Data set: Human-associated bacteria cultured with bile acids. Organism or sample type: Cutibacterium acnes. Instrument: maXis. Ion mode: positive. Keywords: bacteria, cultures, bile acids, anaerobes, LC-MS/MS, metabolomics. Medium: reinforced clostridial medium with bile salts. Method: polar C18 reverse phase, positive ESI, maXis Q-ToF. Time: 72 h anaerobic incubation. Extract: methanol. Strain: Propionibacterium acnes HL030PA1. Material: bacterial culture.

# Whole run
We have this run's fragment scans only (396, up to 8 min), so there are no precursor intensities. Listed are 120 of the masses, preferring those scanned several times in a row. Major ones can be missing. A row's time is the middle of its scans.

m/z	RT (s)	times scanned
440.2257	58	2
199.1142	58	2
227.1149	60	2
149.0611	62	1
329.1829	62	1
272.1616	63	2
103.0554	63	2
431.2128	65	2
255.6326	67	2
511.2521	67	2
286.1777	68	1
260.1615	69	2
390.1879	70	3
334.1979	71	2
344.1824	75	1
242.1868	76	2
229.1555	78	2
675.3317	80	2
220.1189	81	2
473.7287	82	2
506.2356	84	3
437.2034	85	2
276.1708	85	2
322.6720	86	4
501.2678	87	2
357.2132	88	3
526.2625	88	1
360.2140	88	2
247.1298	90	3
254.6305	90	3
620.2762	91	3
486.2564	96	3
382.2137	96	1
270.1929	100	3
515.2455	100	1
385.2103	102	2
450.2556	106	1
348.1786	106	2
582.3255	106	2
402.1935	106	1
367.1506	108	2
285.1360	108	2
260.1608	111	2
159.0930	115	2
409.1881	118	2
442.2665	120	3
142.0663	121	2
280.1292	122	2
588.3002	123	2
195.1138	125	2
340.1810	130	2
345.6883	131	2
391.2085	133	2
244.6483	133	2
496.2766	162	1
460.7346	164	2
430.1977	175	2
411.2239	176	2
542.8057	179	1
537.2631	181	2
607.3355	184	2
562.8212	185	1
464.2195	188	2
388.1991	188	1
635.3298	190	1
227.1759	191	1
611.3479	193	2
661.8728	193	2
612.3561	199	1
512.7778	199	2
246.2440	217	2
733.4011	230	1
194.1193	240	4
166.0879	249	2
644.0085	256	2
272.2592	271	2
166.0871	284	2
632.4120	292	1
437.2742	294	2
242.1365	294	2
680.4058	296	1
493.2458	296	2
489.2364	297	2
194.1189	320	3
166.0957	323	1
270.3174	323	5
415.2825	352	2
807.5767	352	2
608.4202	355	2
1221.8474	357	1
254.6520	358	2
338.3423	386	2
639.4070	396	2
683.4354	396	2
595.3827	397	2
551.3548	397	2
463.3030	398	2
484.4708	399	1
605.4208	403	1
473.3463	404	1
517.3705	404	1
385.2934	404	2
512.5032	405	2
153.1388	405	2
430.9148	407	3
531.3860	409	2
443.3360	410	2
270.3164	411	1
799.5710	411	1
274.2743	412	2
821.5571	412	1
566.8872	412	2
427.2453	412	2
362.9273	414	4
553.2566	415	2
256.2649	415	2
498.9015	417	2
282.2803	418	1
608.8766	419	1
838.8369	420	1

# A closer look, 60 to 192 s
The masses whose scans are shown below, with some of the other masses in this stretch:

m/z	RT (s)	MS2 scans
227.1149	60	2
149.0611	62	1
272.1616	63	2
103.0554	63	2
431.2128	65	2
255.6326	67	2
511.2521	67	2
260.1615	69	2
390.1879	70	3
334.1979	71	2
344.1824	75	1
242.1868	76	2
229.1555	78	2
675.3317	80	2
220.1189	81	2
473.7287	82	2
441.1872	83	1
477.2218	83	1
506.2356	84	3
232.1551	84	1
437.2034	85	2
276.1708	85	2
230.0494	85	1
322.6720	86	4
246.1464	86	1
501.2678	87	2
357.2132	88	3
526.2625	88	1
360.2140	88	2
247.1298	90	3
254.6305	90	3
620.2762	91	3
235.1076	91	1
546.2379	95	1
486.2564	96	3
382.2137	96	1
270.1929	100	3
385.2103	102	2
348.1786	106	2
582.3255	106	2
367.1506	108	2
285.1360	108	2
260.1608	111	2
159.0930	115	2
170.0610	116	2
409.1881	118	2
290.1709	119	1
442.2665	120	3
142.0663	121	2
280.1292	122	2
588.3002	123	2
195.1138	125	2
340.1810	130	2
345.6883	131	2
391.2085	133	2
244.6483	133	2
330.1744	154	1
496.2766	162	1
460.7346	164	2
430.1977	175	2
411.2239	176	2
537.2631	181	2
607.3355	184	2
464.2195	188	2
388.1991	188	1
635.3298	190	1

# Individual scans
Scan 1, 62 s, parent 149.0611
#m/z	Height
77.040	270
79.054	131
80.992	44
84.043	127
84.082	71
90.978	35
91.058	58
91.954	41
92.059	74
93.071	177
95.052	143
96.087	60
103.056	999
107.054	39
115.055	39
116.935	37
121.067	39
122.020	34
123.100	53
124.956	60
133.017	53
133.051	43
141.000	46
Precursor loses CH2O2 to 103.056. Fragments with one fitting formula: 79.054 C6H7+.

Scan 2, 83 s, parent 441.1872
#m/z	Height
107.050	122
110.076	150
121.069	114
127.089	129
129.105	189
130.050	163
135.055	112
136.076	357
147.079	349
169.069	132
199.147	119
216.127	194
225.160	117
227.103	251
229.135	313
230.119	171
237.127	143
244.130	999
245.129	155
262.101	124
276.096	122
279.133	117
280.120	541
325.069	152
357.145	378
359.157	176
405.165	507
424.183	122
Ion C20H29N2O9+, likely [M+H]+ of C20H28N2O9; structure open. This scan alone may not settle the call.
Peak assignments:
  424.183 C20H28N2O8+•
  405.165 C20H25N2O7+ (2 H2O lost)
  359.157 C16H25NO8+•
  357.145 C19H21N2O5+
  280.120 C17H16N2O2+•
  279.133 C14H19N2O4+ (C6H10O5 lost)
  276.096 C10H16N2O7+•
  245.129 C14H17N2O2+ (C6H12O7 lost)
  237.127 C17H17O+
  230.119 C14H16NO2+
  229.135 C14H17N2O+
  227.103 C10H15N2O4+
  225.160 C12H21N2O2+
  216.127 C13H16N2O+•
  199.147 C15H19+
  136.076 C8H10NO+
  135.055 C7H7N2O+
  130.050 C5H8NO3+
Chance of each structure for C20H28N2O9 [M+H]+:
  O=C(CNC(Cc1ccc(O)cc1)C(=O)N1CCCC1C(=O)O)C(O)C(O)C(O)CO (in silico) (0.06)
  O=C(O)C1CCCN1C(=O)C(Cc1ccc(O)cc1)NCC1(O)OC(CO)C(O)C1O (in silico) (0.05)
  not listed (0.89)

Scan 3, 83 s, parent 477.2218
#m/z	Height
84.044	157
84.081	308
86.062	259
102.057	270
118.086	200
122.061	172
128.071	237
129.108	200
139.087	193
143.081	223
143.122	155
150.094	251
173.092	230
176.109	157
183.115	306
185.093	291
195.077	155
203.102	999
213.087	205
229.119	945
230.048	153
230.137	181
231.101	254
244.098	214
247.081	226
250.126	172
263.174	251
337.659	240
Best ion formula, uncertain: C19H33N4O10+. This scan alone may not settle the call.
Peak assignments:
  263.174 C15H23N2O2+
  244.098 C17H12N2+•
  231.101 C14H15O3+
  229.119 C10H17N2O4+
  213.087 C9H13N2O4+
  203.102 C8H15N2O4+
  195.077 C9H11N2O3+
  173.092 C7H13N2O3+
  143.081 C6H11N2O2+
  139.087 C7H11N2O+
  128.071 C6H10NO2+
  118.086 C5H12NO2+
  84.081 C5H10N+
  84.044 C4H6NO+

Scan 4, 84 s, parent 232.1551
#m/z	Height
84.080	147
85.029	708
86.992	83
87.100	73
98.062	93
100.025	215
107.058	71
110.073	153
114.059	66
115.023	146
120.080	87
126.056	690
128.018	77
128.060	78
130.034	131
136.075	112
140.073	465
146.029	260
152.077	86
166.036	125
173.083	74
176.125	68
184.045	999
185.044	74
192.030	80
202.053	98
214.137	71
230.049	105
Best ion formula, uncertain: C11H22NO4+. Much of the strong signal is not assigned to this ion.

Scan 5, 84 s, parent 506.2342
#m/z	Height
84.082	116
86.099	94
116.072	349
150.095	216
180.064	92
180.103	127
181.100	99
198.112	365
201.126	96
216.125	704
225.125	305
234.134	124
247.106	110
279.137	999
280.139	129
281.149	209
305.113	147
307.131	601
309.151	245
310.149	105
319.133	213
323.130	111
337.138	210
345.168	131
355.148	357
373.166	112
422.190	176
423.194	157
Ion C21H36N3O11+, likely [M+H]+ of C21H35N3O11; structure open.
Peak assignments:
  355.148 C16H23N2O7+ (C5H13NO4 lost)
  319.133 C9H23N2O10+ (C12H13NO lost)
  310.149 C12H24NO8+ (C9H12N2O3 lost)
  281.149 C14H21N2O4+
  279.137 C19H19O2+
  234.134 C10H20NO5+
  225.125 C14H15N3+•
  216.125 C13H16N2O+•
  198.112 C10H16NO3+
  180.064 C9H10NO3+
Chance of each structure for C21H35N3O11 [M+H]+:
  CC(C)C(NCC(=O)C(O)C(O)C(O)CO)C(=O)NC(CCC(=O)O)C(=O)N1CCCC1C(=O)O (in silico) (0.13)
  not listed (0.87)

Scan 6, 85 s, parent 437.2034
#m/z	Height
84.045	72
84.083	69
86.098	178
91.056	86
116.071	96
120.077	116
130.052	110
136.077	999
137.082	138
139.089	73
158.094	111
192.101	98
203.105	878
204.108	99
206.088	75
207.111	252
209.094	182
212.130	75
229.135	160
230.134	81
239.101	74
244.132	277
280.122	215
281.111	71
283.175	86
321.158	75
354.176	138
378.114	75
Best ion formula, uncertain: C20H29N4O7+.
Peak assignments:
  281.111 C8H17N4O7+ (C12H12 lost)
  280.122 C17H16N2O2+•
  209.094 C13H11N3+•
  203.105 C11H13N3O+•
  130.052 C8H6N2+•
  120.077 C3H10N3O2+
  116.071 C5H10NO2+
  84.045 C4H6NO+
Chance of each structure for C20H28N4O7 [M+H]+:
  CC(N)C(=O)NC(Cc1ccc(O)cc1)C(=O)N1CCCC1C(=O)NC(CO)C(=O)O (in silico) (0.06)
  CC(NC(=O)C(N)Cc1ccc(O)cc1)C(=O)NC(CO)C(=O)N1CCCC1C(=O)O (in silico) (0.04)
  not listed (0.90)

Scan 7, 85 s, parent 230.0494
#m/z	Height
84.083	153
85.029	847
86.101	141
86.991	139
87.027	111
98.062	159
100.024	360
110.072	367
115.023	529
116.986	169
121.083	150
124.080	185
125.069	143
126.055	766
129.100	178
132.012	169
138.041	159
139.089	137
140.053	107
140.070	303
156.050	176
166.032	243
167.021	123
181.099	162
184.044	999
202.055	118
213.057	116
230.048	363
The ion is C9H12NO4S+. This scan alone may not settle the call.

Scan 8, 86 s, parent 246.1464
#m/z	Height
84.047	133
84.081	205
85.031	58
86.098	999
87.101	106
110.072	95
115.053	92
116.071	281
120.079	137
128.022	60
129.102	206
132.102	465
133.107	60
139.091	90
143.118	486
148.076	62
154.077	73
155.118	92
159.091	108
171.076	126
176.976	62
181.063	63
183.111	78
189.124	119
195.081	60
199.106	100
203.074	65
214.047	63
Ion C10H20N3O4+, likely [M+H]+ of C10H19N3O4; structure open. This scan alone may not settle the call.
Peak assignments:
  171.076 C7H11N2O3+ (C3H9NO lost)
  155.118 C8H15N2O+ (C2H5NO3 lost)
  148.076 C9H10NO+
  143.118 C7H15N2O+ (C3H5NO3 lost)
  132.102 C6H14NO2+ (C4H6N2O2 lost)
  129.102 C6H13N2O+ (C4H7NO3 lost)
  116.071 C5H10NO2+ (C5H10N2O2 lost)
  115.053 C9H7+
  110.072 C5H8N3+ (C5H12O4 lost)
  84.081 C5H10N+ (C5H10N2O4 lost)
Chance of each structure for C10H19N3O4 [M+H]+:
  Gly-Gly-Leu, CC(C)CC(NC(=O)CNC(=O)CN)C(=O)O (0.26)
  Gly-Gly-Ile, CCC(C)C(NC(=O)CNC(=O)CN)C(=O)O (0.07)
  Gly-Leu-Gly, CC(C)CC(NC(=O)CN)C(=O)NCC(=O)O (0.05)
  not listed (0.62)

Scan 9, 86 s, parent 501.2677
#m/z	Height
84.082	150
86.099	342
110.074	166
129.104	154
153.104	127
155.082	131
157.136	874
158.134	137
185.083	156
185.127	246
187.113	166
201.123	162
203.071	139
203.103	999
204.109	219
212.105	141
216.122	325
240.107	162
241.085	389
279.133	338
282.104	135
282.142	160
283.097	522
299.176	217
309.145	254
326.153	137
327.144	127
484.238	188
Ion C21H37N6O8+, likely [M+H]+ of C21H36N6O8; structure open. This scan alone may not settle the call.
Peak assignments:
  484.238 C21H34N5O8+ (NH3 lost)
  327.144 C16H23O7+ (C5H14N6O lost)
  309.145 C15H21N2O5+ (C6H16N4O3 lost)
  299.176 C18H23N2O2+
  282.142 C8H20N5O6+
  282.104 C7H16N5O7+
  241.085 C15H13O3+
  240.107 C8H18NO7+
  204.109 C6H14N5O3+
  203.071 C12H11O3+
  201.123 C9H17N2O3+
  185.083 C12H11NO+•
  155.082 C7H11N2O2+
  84.082 C5H10N+
Chance of each structure for C21H36N6O8 [M+H]+:
  CC(C)CC(NC(=O)C(C)N)C(=O)NC(CC(N)=O)C(=O)N1CCCC1C(=O)NC(CO)C(=O)O (in silico) (0.06)
  CCC(C)C(NC(=O)C(C)N)C(=O)NC(CC(N)=O)C(=O)N1CCCC1C(=O)NC(CO)C(=O)O (in silico) (0.04)
  not listed (0.90)

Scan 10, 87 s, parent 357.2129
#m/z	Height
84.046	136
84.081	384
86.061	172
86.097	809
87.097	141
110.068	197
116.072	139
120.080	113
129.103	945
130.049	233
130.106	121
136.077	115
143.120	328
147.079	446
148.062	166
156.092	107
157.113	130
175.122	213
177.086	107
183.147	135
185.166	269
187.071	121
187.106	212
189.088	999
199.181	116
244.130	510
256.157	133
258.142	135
[M+H]+ of C16H28N4O5; a weak lead is Ile-Pro-Gln, CCC(C)C(N)C(=O)N1CCCC1C(=O)NC(CCC(N)=O)C(=O)O or something close to it. This scan alone may not settle the call.
Peak assignments:
  244.130 C10H18N3O4+ (C6H11NO lost)
  199.181 C11H23N2O+ (C5H6N2O4 lost)
  189.088 C10H11N3O+•
  187.071 C7H11N2O4+ (C9H18N2O lost)
  185.166 C10H21N2O+ (C6H8N2O4 lost)
  177.086 C6H13N2O4+ (C10H16N2O lost)
  175.122 C11H15N2+ (C5H14N2O5 lost)
  147.079 C8H9N3+•
  130.049 C5H8NO3+
  129.103 C6H13N2O+
  120.080 C8H10N+
  86.097 C5H12N+
  84.081 C5H10N+
Chance of each structure for C16H28N4O5 [M+H]+:
  Ile-Pro-Gln, CCC(C)C(N)C(=O)N1CCCC1C(=O)NC(CCC(N)=O)C(=O)O (0.31)
  Leu-Pro-Gln, CC(C)CC(N)C(=O)N1CCCC1C(=O)NC(CCC(N)=O)C(=O)O (0.16)
  not listed (0.53)

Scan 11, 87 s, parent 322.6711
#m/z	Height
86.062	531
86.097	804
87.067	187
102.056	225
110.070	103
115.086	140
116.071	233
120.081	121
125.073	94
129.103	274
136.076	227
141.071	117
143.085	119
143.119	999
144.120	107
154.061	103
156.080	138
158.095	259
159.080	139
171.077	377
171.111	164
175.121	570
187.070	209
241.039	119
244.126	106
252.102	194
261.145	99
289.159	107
Fragments with one fitting formula: 120.081 C8H10N+, 116.071 C5H10NO2+, 115.086 C5H11N2O+, 86.097 C5H12N+. Often a marker: 86.097 (leucine or isoleucine immonium); isomers are possible.

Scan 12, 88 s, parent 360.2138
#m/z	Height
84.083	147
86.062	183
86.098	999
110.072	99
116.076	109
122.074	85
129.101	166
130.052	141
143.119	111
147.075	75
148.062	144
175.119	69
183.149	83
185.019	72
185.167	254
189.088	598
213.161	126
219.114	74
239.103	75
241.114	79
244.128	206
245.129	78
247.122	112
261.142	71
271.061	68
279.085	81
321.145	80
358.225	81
Best ion formula, uncertain: C16H30N3O6+.

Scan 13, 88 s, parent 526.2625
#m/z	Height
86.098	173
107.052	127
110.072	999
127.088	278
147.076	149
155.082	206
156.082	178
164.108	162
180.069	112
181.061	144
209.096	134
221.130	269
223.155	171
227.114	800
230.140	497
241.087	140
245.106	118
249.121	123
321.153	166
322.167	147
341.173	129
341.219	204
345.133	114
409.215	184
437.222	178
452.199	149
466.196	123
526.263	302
Ion C22H36N7O8+, likely [M+H]+ of C22H35N7O8; structure open. This scan alone may not settle the call.
Peak assignments:
  526.263 C22H36N7O8+ precursor
  452.199 C19H28N6O7+•
  437.222 C15H31N7O8+•
  245.106 C17H13N2+
  241.087 C15H13O3+
  227.114 C9H15N4O3+
  221.130 C12H17N2O2+
  209.096 C15H13O+
  181.061 C8H9N2O3+
  180.069 C12H8N2+•
  164.108 C10H14NO+
  156.082 C11H10N+
  155.082 C7H11N2O2+
  147.076 C5H11N2O3+
  110.072 C5H8N3+
Chance of each structure for C22H35N7O8 [M+H]+:
  CCC(C)C(NC(=O)CNC(=O)C(N)CCC(=O)O)C(=O)NC(Cc1cnc[nH]1)C(=O)NC(C)C(=O)O (in silico) (0.11)
  CC(C)CC(NC(=O)CNC(=O)C(N)CCC(=O)O)C(=O)NC(Cc1cnc[nH]1)C(=O)NC(C)C(=O)O (0.06)
  not listed (0.83)

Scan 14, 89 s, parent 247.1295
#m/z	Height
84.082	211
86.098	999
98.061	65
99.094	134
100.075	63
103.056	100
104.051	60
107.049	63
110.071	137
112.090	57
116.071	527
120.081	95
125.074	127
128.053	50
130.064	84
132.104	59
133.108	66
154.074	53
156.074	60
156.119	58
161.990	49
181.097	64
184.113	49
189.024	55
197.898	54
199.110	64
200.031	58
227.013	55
The ion is C10H19N2O5+. This scan alone may not settle the call. Much of the strong signal is not assigned to this ion.

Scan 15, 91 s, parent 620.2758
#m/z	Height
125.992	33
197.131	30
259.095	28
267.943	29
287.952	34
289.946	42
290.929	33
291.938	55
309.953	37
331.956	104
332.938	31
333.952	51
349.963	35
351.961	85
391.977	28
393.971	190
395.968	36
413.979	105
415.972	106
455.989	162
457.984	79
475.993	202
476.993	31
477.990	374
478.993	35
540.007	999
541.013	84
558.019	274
The ion is C25H42N5O13+. This scan alone may not settle the call. Much of the strong signal is not assigned to this ion.

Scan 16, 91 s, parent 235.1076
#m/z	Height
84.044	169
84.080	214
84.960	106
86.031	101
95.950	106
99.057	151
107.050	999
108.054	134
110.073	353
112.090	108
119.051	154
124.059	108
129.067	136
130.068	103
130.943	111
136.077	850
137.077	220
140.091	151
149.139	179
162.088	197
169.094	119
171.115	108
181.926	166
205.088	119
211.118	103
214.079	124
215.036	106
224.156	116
The ion is C12H15N2O3+. Much of the strong signal is not assigned to this ion.

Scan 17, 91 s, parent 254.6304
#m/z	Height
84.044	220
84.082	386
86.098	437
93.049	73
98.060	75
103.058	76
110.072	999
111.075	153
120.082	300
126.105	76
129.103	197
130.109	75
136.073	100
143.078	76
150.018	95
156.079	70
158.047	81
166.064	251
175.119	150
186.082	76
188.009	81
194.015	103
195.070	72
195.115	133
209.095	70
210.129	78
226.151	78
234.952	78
Unassigned.

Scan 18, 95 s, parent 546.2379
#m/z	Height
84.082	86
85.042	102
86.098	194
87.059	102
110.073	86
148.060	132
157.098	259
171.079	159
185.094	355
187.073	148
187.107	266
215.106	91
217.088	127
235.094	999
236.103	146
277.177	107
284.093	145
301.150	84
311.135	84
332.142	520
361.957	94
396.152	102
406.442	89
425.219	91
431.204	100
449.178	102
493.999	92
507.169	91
Best ion formula, uncertain: C22H36N5O11+. This scan alone may not settle the call.
Peak assignments:
  449.178 C18H29N2O11+ (C4H7N3 lost)
  431.204 C19H31N2O9+ (C3H5N3O2 lost)
  332.142 C8H22N5O9+
  277.177 C12H25N2O5+
  236.103 C11H14N3O3+
  235.094 C8H15N2O6+
  217.088 C16H11N+•
  215.106 C14H15O2+
  187.107 C8H15N2O3+
  187.073 C10H9N3O+•
  185.094 C11H11N3+•
  171.079 C10H9N3+•
  157.098 C7H13N2O2+
  148.060 C5H10NO4+
  84.082 C5H10N+

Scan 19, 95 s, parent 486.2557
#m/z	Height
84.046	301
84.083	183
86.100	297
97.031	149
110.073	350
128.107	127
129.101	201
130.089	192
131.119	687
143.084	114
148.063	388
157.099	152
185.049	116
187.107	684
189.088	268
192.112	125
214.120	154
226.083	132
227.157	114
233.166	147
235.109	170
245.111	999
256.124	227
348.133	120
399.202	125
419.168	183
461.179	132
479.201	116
Best ion formula, uncertain: C21H36N5O8+. This scan alone may not settle the call.
Peak assignments:
  256.124 C6H18N5O6+
  245.111 C8H15N5O4+•
  235.109 C15H13N3+•
  233.166 C14H21N2O+
  192.112 C10H14N3O+
  189.088 C7H13N2O4+
  187.107 C8H15N2O3+
  148.063 C8H8N2O+•
  128.107 C7H14NO+

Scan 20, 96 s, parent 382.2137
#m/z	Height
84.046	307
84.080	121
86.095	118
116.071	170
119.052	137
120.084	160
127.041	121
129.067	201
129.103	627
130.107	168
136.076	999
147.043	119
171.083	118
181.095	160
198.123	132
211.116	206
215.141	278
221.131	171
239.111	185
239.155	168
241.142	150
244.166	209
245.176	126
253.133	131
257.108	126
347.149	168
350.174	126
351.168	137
Fragments with one fitting formula: 136.076 C8H10NO+, 129.103 C6H13N2O+, 116.071 C5H10NO2+, 84.080 C5H10N+. Often a marker: 136.076 (tyrosine immonium); isomers are possible.

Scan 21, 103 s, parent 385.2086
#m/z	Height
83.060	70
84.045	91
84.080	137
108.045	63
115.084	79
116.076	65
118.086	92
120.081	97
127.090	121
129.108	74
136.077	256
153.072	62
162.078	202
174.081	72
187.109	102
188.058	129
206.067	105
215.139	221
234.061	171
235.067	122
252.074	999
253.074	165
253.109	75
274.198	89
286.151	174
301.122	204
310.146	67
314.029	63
Fragments with one fitting formula: 120.081 C8H10N+, 118.086 C5H12NO2+, 108.045 C6H6NO+, 84.080 C5H10N+, 84.045 C4H6NO+, 83.060 C4H7N2+.

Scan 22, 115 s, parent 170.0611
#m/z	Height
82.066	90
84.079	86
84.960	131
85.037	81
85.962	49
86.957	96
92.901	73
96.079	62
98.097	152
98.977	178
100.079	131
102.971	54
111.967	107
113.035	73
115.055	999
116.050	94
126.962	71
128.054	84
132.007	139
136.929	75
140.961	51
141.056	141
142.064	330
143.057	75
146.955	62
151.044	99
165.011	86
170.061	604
Ion C11H8NO+, likely [M+H]+ of C11H7NO; structure open. This scan alone may not settle the call.
Peak assignments:
  170.061 C11H8NO+ precursor
  142.064 C10H8N+ (CO lost)
  141.056 C10H7N+•
  116.050 C8H6N+ (C3H2O lost)
  115.055 C9H7+ (C2HNO lost)

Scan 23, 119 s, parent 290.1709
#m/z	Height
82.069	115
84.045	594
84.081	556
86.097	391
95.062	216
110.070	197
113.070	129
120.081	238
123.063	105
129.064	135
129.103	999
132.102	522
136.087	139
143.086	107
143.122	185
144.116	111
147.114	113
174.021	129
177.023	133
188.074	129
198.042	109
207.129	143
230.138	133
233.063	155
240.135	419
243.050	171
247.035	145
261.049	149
Ion C12H24N3O5+, likely [M+H]+ of C12H23N3O5; structure open. This scan alone may not settle the call.
Peak assignments:
  240.135 C11H18N3O3+
  230.138 C11H20NO4+ (CH4N2O lost)
  147.114 C6H15N2O2+ (C6H9NO3 lost)
  143.086 C11H11+
  136.087 C7H10N3+
  132.102 C6H14NO2+ (C6H10N2O3 lost)
  129.103 C6H13N2O+ (C6H11NO4 lost)
  120.081 C8H10N+
  86.097 C5H12N+
  84.081 C5H10N+
  84.045 C4H6NO+
Chance of each structure for C12H23N3O5 [M+H]+:
  Thr-Gly-Ile, CCC(C)C(NC(=O)CNC(=O)C(N)C(C)O)C(=O)O (0.08)
  Thr-Gly-Leu, CC(C)CC(NC(=O)CNC(=O)C(N)C(C)O)C(=O)O (0.05)
  not listed (0.87)

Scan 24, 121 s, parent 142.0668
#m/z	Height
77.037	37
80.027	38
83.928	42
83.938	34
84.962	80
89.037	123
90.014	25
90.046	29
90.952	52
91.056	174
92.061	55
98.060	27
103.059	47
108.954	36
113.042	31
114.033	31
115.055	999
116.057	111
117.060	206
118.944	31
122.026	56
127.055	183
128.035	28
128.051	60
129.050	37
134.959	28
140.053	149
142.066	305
Precursor loses HCN to 115.055. Fragments with one fitting formula: 115.055 C9H7+.

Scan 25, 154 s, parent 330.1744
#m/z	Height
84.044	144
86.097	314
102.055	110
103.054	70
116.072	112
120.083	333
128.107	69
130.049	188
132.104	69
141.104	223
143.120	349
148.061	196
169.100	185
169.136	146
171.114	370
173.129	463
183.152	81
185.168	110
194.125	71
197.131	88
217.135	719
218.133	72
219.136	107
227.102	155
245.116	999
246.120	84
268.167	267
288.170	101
Fragments with one fitting formula: 130.049 C5H8NO3+, 103.054 C8H7+, 102.055 C4H8NO2+, 86.097 C5H12N+, 84.044 C4H6NO+. Often a marker: 86.097 (leucine or isoleucine immonium); isomers are possible.

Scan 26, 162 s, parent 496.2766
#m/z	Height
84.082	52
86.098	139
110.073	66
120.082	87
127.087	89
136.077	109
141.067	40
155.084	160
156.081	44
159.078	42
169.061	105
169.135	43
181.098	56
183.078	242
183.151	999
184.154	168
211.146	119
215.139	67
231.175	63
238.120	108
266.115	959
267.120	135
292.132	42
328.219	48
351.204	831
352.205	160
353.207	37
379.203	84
Ion C23H38N5O7+, likely [M+H]+ of C23H37N5O7; structure open.
Peak assignments:
  328.219 C11H30N5O6+ (C12H8O lost)
  231.175 C16H23O+
  215.139 C10H19N2O3+
  183.078 C11H9N3+•
  181.098 C9H13N2O2+
  169.061 C7H9N2O3+
  156.081 C11H10N+
  136.077 C8H10NO+
  127.087 C6H11N2O+
Chance of each structure for C23H37N5O7 [M+H]+:
  CCC(C)C(NC(=O)C1CCCN1C(=O)CNC(=O)C1CCC(=O)N1)C(=O)NC(C(=O)O)C(C)C (in silico) (0.15)
  CC(C)CC(NC(=O)C1CCCN1C(=O)CNC(=O)C1CCC(=O)N1)C(=O)NC(C(=O)O)C(C)C (in silico) (0.04)
  not listed (0.81)

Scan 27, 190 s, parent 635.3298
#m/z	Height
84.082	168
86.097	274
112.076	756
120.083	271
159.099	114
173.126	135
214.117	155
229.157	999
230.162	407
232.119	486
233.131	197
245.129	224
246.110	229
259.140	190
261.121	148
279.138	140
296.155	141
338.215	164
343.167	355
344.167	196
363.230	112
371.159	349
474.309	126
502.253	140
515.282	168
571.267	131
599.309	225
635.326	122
Tentative formulas, best first: C31H47N4O10+ 0.09. Precursor loses 2 H2O to 599.309. Fragments with one fitting formula: 112.076 C6H10NO+, 86.097 C5H12N+, 84.082 C5H10N+. Often a marker: 86.097 (leucine or isoleucine immonium), 84.082 (lysine or pipecolate immonium); isomers are possible.

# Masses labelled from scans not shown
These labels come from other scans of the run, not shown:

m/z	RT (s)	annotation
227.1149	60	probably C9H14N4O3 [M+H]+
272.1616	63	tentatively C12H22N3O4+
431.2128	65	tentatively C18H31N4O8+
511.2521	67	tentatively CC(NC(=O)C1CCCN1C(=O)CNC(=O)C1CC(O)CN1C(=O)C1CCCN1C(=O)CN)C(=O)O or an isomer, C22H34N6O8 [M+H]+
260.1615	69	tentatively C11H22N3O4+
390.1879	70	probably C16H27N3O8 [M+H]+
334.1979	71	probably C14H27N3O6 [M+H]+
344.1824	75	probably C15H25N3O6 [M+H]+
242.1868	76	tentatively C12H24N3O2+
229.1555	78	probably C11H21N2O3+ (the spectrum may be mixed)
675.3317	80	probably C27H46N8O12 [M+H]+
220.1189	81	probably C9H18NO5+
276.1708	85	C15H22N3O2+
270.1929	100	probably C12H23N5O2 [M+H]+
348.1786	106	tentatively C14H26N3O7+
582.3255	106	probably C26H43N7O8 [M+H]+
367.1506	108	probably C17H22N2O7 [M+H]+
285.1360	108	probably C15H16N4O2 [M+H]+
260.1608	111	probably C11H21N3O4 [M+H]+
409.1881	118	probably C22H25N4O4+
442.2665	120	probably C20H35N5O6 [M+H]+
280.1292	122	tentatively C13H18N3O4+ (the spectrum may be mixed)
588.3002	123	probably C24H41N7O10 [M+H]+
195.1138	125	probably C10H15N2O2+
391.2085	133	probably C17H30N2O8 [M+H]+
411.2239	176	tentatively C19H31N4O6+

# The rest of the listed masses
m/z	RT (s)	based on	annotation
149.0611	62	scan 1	unknown
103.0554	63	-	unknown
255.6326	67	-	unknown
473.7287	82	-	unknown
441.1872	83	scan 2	probably C20H28N2O9 [M+H]+
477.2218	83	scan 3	tentatively C19H33N4O10+
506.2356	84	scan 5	probably C21H35N3O11 [M+H]+
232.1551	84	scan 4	tentatively C11H22NO4+ (the spectrum may be mixed)
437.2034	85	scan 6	tentatively C20H29N4O7+
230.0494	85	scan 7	probably C9H12NO4S+
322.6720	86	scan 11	unknown
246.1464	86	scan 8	probably C10H19N3O4 [M+H]+
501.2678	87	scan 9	probably C21H36N6O8 [M+H]+
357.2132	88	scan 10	tentatively Ile-Pro-Gln or an isomer, C16H28N4O5 [M+H]+
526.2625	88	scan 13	probably C22H35N7O8 [M+H]+
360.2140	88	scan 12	tentatively C16H30N3O6+
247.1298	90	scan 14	probably C10H19N2O5+ (the spectrum may be mixed)
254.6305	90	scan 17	unknown
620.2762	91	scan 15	probably C25H42N5O13+ (the spectrum may be mixed)
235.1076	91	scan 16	probably C12H15N2O3+ (the spectrum may be mixed)
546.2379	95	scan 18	tentatively C22H36N5O11+
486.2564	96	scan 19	tentatively C21H36N5O8+
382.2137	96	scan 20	unknown
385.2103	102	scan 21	unknown
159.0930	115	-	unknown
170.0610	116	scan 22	probably C11H7NO [M+H]+
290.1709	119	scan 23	probably C12H23N3O5 [M+H]+
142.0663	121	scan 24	unknown
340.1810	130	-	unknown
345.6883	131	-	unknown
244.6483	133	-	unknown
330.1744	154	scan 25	unknown
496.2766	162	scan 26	probably C23H37N5O7 [M+H]+
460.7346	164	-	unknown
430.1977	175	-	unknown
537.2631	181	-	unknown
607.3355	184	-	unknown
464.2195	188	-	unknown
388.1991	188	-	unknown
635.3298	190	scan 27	unknown